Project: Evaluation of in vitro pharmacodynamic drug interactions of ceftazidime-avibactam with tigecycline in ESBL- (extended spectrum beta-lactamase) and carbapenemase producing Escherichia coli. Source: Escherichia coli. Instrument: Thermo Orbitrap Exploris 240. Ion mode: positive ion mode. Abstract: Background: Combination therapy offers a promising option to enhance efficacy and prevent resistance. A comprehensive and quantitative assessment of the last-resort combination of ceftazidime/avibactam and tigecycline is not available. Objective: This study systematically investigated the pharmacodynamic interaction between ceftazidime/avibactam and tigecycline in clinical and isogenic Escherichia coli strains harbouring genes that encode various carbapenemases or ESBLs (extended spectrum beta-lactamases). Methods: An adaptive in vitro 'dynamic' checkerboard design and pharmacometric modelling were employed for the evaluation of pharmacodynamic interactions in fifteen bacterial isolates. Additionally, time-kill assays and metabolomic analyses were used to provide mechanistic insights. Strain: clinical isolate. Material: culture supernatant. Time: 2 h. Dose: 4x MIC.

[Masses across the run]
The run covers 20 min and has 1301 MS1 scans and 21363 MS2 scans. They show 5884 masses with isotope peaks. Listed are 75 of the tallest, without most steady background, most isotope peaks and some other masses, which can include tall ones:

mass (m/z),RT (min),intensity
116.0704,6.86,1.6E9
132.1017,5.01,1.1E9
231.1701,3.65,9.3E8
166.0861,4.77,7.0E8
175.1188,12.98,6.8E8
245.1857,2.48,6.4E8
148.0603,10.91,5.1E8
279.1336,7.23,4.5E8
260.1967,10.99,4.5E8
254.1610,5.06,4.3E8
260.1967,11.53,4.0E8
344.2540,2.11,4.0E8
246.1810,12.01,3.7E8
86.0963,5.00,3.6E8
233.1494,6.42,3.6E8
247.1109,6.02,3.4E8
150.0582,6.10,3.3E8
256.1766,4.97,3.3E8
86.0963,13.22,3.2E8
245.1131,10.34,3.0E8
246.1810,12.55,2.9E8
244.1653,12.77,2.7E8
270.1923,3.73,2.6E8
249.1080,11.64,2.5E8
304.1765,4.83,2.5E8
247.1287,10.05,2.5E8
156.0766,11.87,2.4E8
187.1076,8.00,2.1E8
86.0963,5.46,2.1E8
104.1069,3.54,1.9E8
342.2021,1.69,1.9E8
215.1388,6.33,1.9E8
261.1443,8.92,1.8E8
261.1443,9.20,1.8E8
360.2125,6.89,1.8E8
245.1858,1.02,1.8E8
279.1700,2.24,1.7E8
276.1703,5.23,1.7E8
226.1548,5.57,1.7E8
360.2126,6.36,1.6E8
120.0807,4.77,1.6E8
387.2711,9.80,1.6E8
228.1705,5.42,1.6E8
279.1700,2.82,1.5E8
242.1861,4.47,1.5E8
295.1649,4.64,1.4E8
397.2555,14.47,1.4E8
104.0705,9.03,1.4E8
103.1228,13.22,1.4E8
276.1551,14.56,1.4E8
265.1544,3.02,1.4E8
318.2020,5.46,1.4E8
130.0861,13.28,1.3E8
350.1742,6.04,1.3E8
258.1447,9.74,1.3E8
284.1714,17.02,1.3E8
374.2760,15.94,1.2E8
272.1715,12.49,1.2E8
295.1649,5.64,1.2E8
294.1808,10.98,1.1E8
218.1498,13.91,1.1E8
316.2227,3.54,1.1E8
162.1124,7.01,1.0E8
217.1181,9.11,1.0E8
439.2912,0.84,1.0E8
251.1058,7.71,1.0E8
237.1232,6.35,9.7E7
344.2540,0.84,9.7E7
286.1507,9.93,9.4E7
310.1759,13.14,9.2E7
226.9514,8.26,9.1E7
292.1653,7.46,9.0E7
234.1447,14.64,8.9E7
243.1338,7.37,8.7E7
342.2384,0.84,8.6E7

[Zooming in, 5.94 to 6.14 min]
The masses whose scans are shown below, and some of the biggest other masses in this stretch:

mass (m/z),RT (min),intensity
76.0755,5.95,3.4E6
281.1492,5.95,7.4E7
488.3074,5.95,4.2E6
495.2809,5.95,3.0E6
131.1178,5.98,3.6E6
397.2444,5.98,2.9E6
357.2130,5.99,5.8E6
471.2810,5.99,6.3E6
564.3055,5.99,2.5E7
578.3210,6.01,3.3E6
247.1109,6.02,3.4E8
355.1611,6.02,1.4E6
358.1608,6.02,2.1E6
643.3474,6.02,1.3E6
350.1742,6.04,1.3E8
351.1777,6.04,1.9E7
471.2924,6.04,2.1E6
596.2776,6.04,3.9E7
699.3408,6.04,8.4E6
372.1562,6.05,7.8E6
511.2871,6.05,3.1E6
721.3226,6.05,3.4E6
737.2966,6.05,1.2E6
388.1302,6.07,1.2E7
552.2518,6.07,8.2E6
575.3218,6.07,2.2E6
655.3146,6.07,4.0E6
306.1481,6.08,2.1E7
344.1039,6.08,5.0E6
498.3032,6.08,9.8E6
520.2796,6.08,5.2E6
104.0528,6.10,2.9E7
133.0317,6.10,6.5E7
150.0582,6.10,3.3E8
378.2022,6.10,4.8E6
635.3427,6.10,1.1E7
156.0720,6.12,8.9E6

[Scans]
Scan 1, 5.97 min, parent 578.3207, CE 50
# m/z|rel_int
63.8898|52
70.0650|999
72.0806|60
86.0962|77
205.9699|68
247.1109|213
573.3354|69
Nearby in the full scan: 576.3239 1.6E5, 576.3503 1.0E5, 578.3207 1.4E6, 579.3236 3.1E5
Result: By mass alone: 86.0962 C5H12N+, 72.0806 C4H10N+, 70.0650 C4H8N+. Possible markers: 70.0650 (proline immonium).

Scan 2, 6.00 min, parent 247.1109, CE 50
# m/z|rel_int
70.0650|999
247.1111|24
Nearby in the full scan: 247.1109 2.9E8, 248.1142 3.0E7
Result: Tentatively Methionylproline, CSCCC(N)C(=O)N1CCCC1C(=O)O or a related isomer (C10H18N2O3S, [M+H]+). A better scan would help confirm this.
Peaks: 70.0650 C4H8N+; 247.1111 precursor

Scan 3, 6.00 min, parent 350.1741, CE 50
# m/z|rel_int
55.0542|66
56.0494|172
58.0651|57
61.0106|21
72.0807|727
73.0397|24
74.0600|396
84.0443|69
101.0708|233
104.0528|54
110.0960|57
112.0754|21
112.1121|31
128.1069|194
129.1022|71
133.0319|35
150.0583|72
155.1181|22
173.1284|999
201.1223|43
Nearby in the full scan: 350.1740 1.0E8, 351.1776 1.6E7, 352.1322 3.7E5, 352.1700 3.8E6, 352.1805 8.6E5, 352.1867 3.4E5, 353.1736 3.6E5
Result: Tentatively Thr-Val-Met, CSCCC(NC(=O)C(NC(=O)C(N)C(C)O)C(C)C)C(=O)O or a related isomer (C14H27N3O5S, [M+H]+). Likely class: Carboxylic acids and derivatives.
Peaks: 55.0542 C4H7+; 56.0494 C3H6N+; 58.0651 C3H8N+; 72.0807 C4H10N+; 74.0600 C3H8NO+; 84.0443 C4H6NO+; 101.0708 C4H9N2O+; 104.0528 C4H10NS+; 110.0960 C7H12N+; 128.1069 C7H14NO+; 129.1022 C6H13N2O+; 150.0583 C5H12NO2S+; 173.1284 C8H17N2O2+; 201.1223 C9H17N2O3+

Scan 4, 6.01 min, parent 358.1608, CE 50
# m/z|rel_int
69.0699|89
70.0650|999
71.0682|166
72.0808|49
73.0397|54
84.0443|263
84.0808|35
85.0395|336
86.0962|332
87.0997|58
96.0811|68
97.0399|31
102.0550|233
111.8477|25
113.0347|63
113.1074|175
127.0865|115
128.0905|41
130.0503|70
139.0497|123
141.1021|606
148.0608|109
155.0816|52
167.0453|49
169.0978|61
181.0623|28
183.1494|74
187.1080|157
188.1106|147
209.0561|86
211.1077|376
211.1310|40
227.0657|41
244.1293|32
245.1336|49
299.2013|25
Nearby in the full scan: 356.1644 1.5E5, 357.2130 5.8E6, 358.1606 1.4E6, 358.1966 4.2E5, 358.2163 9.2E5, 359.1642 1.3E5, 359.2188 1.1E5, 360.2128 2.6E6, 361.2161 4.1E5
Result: Tentative composition C15H24N3O7+.
Peaks: 69.0699 C5H9+; 70.0650 C4H8N+; 72.0808 C4H10N+; 73.0397 C2H5N2O+; 84.0443 C4H6NO+; 85.0395 C3H5N2O+; 86.0962 C5H12N+; 96.0811 C6H10N+; 102.0550 C4H8NO2+; 113.0347 C4H5N2O2+; 113.1074 C6H13N2+; 127.0865 C6H11N2O+; 130.0503 C5H8NO3+; 139.0497 C6H7N2O2+; 141.1021 C7H13N2O+; 148.0608 C5H10NO4+; 155.0816 C7H11N2O2+; 167.0453 C7H7N2O3+; 169.0978 C8H13N2O2+; 183.1494 C10H19N2O+; 187.1080 C8H15N2O3+; 209.0561 C9H9N2O4+; 211.1077 C10H15N2O3+; 227.0657 C9H11N2O5+

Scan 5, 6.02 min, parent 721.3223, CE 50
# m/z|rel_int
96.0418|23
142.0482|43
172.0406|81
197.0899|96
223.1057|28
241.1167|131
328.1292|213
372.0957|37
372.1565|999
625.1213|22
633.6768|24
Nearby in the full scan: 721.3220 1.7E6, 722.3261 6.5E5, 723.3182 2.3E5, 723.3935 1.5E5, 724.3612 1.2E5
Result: Elutes with scan 3, and the two masses fit one molecule, C14H27N3O5S, as [M+H]+ there and [2M+Na]+ here. So this ion is probably C28H54N6NaO10S2+.
Peaks: 172.0406 C5H11NNaO2S+; 197.0899 C7H14N2NaO3+

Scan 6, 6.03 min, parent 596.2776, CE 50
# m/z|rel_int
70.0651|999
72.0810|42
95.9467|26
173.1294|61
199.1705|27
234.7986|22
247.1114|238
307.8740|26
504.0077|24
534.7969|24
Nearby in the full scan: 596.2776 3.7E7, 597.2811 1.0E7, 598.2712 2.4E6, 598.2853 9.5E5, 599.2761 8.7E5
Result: By mass alone: 70.0651 C4H8N+. Possible markers: 70.0651 (proline immonium). Ranked ion formulas (unconfirmed): C33H43NO7P+, score 0.26.

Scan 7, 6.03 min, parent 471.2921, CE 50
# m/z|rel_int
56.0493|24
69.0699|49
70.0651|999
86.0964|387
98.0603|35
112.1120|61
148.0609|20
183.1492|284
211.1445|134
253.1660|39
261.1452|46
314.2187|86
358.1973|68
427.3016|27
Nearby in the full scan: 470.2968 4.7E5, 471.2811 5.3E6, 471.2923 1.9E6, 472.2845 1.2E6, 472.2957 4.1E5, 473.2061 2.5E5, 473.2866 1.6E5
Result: Tentative composition C21H39N6O6+. The spectrum may be mixed.
Peaks: 69.0699 C5H9+; 70.0651 C4H8N+; 86.0964 C5H12N+; 112.1120 C7H14N+; 183.1492 C10H19N2O+; 211.1445 C11H19N2O2+; 261.1452 C11H21N2O5+; 314.2187 C14H28N5O3+; 358.1973 C16H28N3O6+

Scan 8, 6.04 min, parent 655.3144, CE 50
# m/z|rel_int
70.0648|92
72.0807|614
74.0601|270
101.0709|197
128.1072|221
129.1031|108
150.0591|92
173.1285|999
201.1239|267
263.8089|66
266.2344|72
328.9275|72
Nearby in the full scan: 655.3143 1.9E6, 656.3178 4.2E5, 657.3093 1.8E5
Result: By mass alone: 173.1285 C8H17N2O2+, 128.1072 C7H14NO+, 101.0709 C4H9N2O+, 74.0601 C3H8NO+, 72.0807 C4H10N+, 70.0648 C4H8N+.

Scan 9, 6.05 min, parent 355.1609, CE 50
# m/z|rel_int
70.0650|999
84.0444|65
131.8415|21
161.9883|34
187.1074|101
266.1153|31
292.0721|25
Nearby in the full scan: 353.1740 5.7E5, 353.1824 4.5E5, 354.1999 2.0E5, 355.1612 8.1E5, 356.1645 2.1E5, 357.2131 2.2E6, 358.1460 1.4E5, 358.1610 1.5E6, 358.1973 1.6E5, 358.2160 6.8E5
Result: C15H23N4O6+; most likely C15H22N4O6 as [M+H]+. No structure assigned.
Candidates for C15H22N4O6 [M+H]+, with the chance of each: 14% CC(NC(=O)C1CCCN1C(=O)CNC(=O)C1CCC(=O)N1)C(=O)O (in silico); 4% Pglu-glu-pro-amide, NC(=O)C1CCCN1C(=O)C(CCC(=O)O)NC(=O)C1CCC(=O)N1; 82% not listed
Peaks: 70.0650 C4H8N+; 84.0444 C4H6NO+; 187.1074 C8H15N2O3+

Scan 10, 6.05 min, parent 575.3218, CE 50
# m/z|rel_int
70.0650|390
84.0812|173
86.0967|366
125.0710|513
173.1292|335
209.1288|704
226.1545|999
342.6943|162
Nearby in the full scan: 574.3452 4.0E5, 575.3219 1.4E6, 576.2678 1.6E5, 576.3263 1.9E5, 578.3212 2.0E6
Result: By mass alone: 125.0710 C6H9N2O+, 86.0967 C5H12N+, 84.0812 C5H10N+, 70.0650 C4H8N+. Possible markers: 86.0967 (leucine or isoleucine immonium), 84.0812 (lysine or pipecolate immonium), 70.0650 (proline immonium).

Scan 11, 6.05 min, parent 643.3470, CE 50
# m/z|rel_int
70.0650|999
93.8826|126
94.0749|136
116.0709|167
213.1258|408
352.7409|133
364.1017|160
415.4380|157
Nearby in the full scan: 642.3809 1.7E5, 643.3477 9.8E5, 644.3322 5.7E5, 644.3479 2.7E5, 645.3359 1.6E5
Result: By mass alone: 116.0709 C5H10NO2+, 70.0650 C4H8N+. Possible markers: 70.0650 (proline immonium).

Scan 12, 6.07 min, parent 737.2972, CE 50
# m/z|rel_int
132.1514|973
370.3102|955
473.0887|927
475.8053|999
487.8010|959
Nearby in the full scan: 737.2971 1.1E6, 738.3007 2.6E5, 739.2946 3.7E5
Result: Tentative composition C28H54KN6O10S2+. Another ion of the same compound would help confirm this. Some main peaks are unassigned, so the spectrum may be mixed.

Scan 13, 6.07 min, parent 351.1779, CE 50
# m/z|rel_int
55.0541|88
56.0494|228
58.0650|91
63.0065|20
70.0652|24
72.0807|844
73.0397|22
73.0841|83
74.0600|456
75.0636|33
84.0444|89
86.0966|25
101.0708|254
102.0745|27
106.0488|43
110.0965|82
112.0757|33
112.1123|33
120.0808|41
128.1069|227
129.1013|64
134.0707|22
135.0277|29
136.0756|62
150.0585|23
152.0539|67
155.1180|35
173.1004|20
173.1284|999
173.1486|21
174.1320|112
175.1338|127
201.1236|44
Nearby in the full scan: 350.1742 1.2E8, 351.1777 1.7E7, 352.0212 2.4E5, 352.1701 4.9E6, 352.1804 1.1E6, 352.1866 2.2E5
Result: Tentatively Thr-Val-Met, CSCCC(NC(=O)C(NC(=O)C(N)C(C)O)C(C)C)C(=O)O or a related isomer (C14H27N3O5S, [M+H]+). Likely class: Carboxylic acids and derivatives. What was isolated is the M+1 isotope of that ion.

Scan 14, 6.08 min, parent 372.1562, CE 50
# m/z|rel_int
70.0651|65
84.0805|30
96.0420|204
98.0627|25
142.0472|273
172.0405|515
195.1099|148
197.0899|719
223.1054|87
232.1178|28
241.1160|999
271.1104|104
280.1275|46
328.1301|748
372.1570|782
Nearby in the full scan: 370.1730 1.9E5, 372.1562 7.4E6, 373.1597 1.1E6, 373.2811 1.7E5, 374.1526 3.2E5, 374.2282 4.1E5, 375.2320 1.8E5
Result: Appears at about the same time as scan 3, and the two masses fit one molecule, C14H27N3O5S, as [M+H]+ there and [M+Na]+ here. Tentatively Thr-Val-Met, CSCCC(NC(=O)C(NC(=O)C(N)C(C)O)C(C)C)C(=O)O or a related isomer (C14H27N3O5S, [M+Na]+).
Peaks: 70.0651 C4H8N+; 96.0420 C3H7NNaO+; 142.0472 C4H9NNaO3+; 172.0405 C5H11NNaO2S+; 195.1099 C8H16N2NaO2+; 197.0899 C7H14N2NaO3+; 223.1054 C9H16N2NaO3+; 241.1160 C9H18N2NaO4+; 271.1104 C12H19N2O3S+; 280.1275 C11H19N3NaO4+ loss of C3H8OS; 328.1301 C12H23N3NaO4S+ loss of C2H4O; 372.1570 precursor

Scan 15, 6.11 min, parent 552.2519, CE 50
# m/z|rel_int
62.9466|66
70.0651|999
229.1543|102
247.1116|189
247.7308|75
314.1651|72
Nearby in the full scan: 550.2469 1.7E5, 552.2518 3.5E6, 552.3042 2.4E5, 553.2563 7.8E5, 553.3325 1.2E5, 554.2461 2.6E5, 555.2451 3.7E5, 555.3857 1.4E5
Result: By mass alone: 70.0651 C4H8N+. Possible markers: 70.0651 (proline immonium). Ranked ion formulas (unconfirmed): C30H38N3O5S+, score 0.24.

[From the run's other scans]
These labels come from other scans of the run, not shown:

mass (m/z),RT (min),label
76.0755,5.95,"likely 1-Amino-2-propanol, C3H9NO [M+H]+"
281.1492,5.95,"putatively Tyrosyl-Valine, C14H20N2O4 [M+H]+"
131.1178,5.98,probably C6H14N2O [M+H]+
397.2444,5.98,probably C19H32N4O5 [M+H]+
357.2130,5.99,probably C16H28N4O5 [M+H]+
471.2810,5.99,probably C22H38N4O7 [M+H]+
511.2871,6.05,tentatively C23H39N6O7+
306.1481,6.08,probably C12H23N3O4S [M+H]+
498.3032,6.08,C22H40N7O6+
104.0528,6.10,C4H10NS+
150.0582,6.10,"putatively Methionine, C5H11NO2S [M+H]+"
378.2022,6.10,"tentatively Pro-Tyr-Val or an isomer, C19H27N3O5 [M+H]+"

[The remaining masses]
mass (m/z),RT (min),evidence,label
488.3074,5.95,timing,probably [M+NH4]+ of the molecule that gives 471.2810 (C22H38N4O7)
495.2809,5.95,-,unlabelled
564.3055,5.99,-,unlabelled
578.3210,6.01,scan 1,unlabelled
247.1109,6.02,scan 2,"tentatively Methionylproline or an isomer, C10H18N2O3S [M+H]+"
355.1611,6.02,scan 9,probably C15H22N4O6 [M+H]+
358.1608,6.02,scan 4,tentatively C15H24N3O7+
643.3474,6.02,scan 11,unlabelled
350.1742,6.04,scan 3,"tentatively Thr-Val-Met or an isomer, C14H27N3O5S [M+H]+"
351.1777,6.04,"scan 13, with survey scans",probably an isotope peak of 350.1742
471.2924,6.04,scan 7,tentatively C21H39N6O6+ (the spectrum may be mixed)
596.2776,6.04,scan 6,unlabelled
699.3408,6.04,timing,probably [2M+H]+ of the molecule that gives 350.1742 (tentatively Thr-Val-Met or an isomer)
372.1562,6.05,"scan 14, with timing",probably [M+Na]+ of the molecule that gives 350.1742 (tentatively Thr-Val-Met or an isomer)
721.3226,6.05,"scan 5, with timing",probably [2M+Na]+ of the molecule that gives 350.1742 (tentatively Thr-Val-Met or an isomer)
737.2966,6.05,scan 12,tentatively C28H54KN6O10S2+ (the spectrum may be mixed)
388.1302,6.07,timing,probably [M+K]+ of the molecule that gives 350.1742 (tentatively Thr-Val-Met or an isomer)
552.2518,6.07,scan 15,unlabelled
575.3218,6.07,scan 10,unlabelled
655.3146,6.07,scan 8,unlabelled
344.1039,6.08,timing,probably [M+K]+ of the molecule that gives 306.1481 (C12H23N3O4S)
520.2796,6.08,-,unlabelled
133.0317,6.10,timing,probably [M+H-NH3]+ of the molecule that gives 150.0582 (putatively Methionine)
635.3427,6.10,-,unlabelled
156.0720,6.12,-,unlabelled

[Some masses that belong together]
- At 5.99 min, 2 masses probably come from one molecule, C22H38N4O7: 471.2810 [M+H]+ and 488.3074 [M+NH4]+.
- At 6.04 min, 5 masses probably come from one molecule, tentatively Thr-Val-Met or an isomer (C14H27N3O5S): 350.1742 [M+H]+, 372.1562 [M+Na]+, 388.1302 [M+K]+, 699.3408 [2M+H]+ and 721.3226 [2M+Na]+.
- At 6.08 min, 2 masses probably come from one molecule, C12H23N3O4S: 306.1481 [M+H]+ and 344.1039 [M+K]+.
- At 6.10 min, 2 masses probably come from one molecule, putatively Methionine (C5H11NO2S): 150.0582 [M+H]+ and 133.0317 [M+H-NH3]+.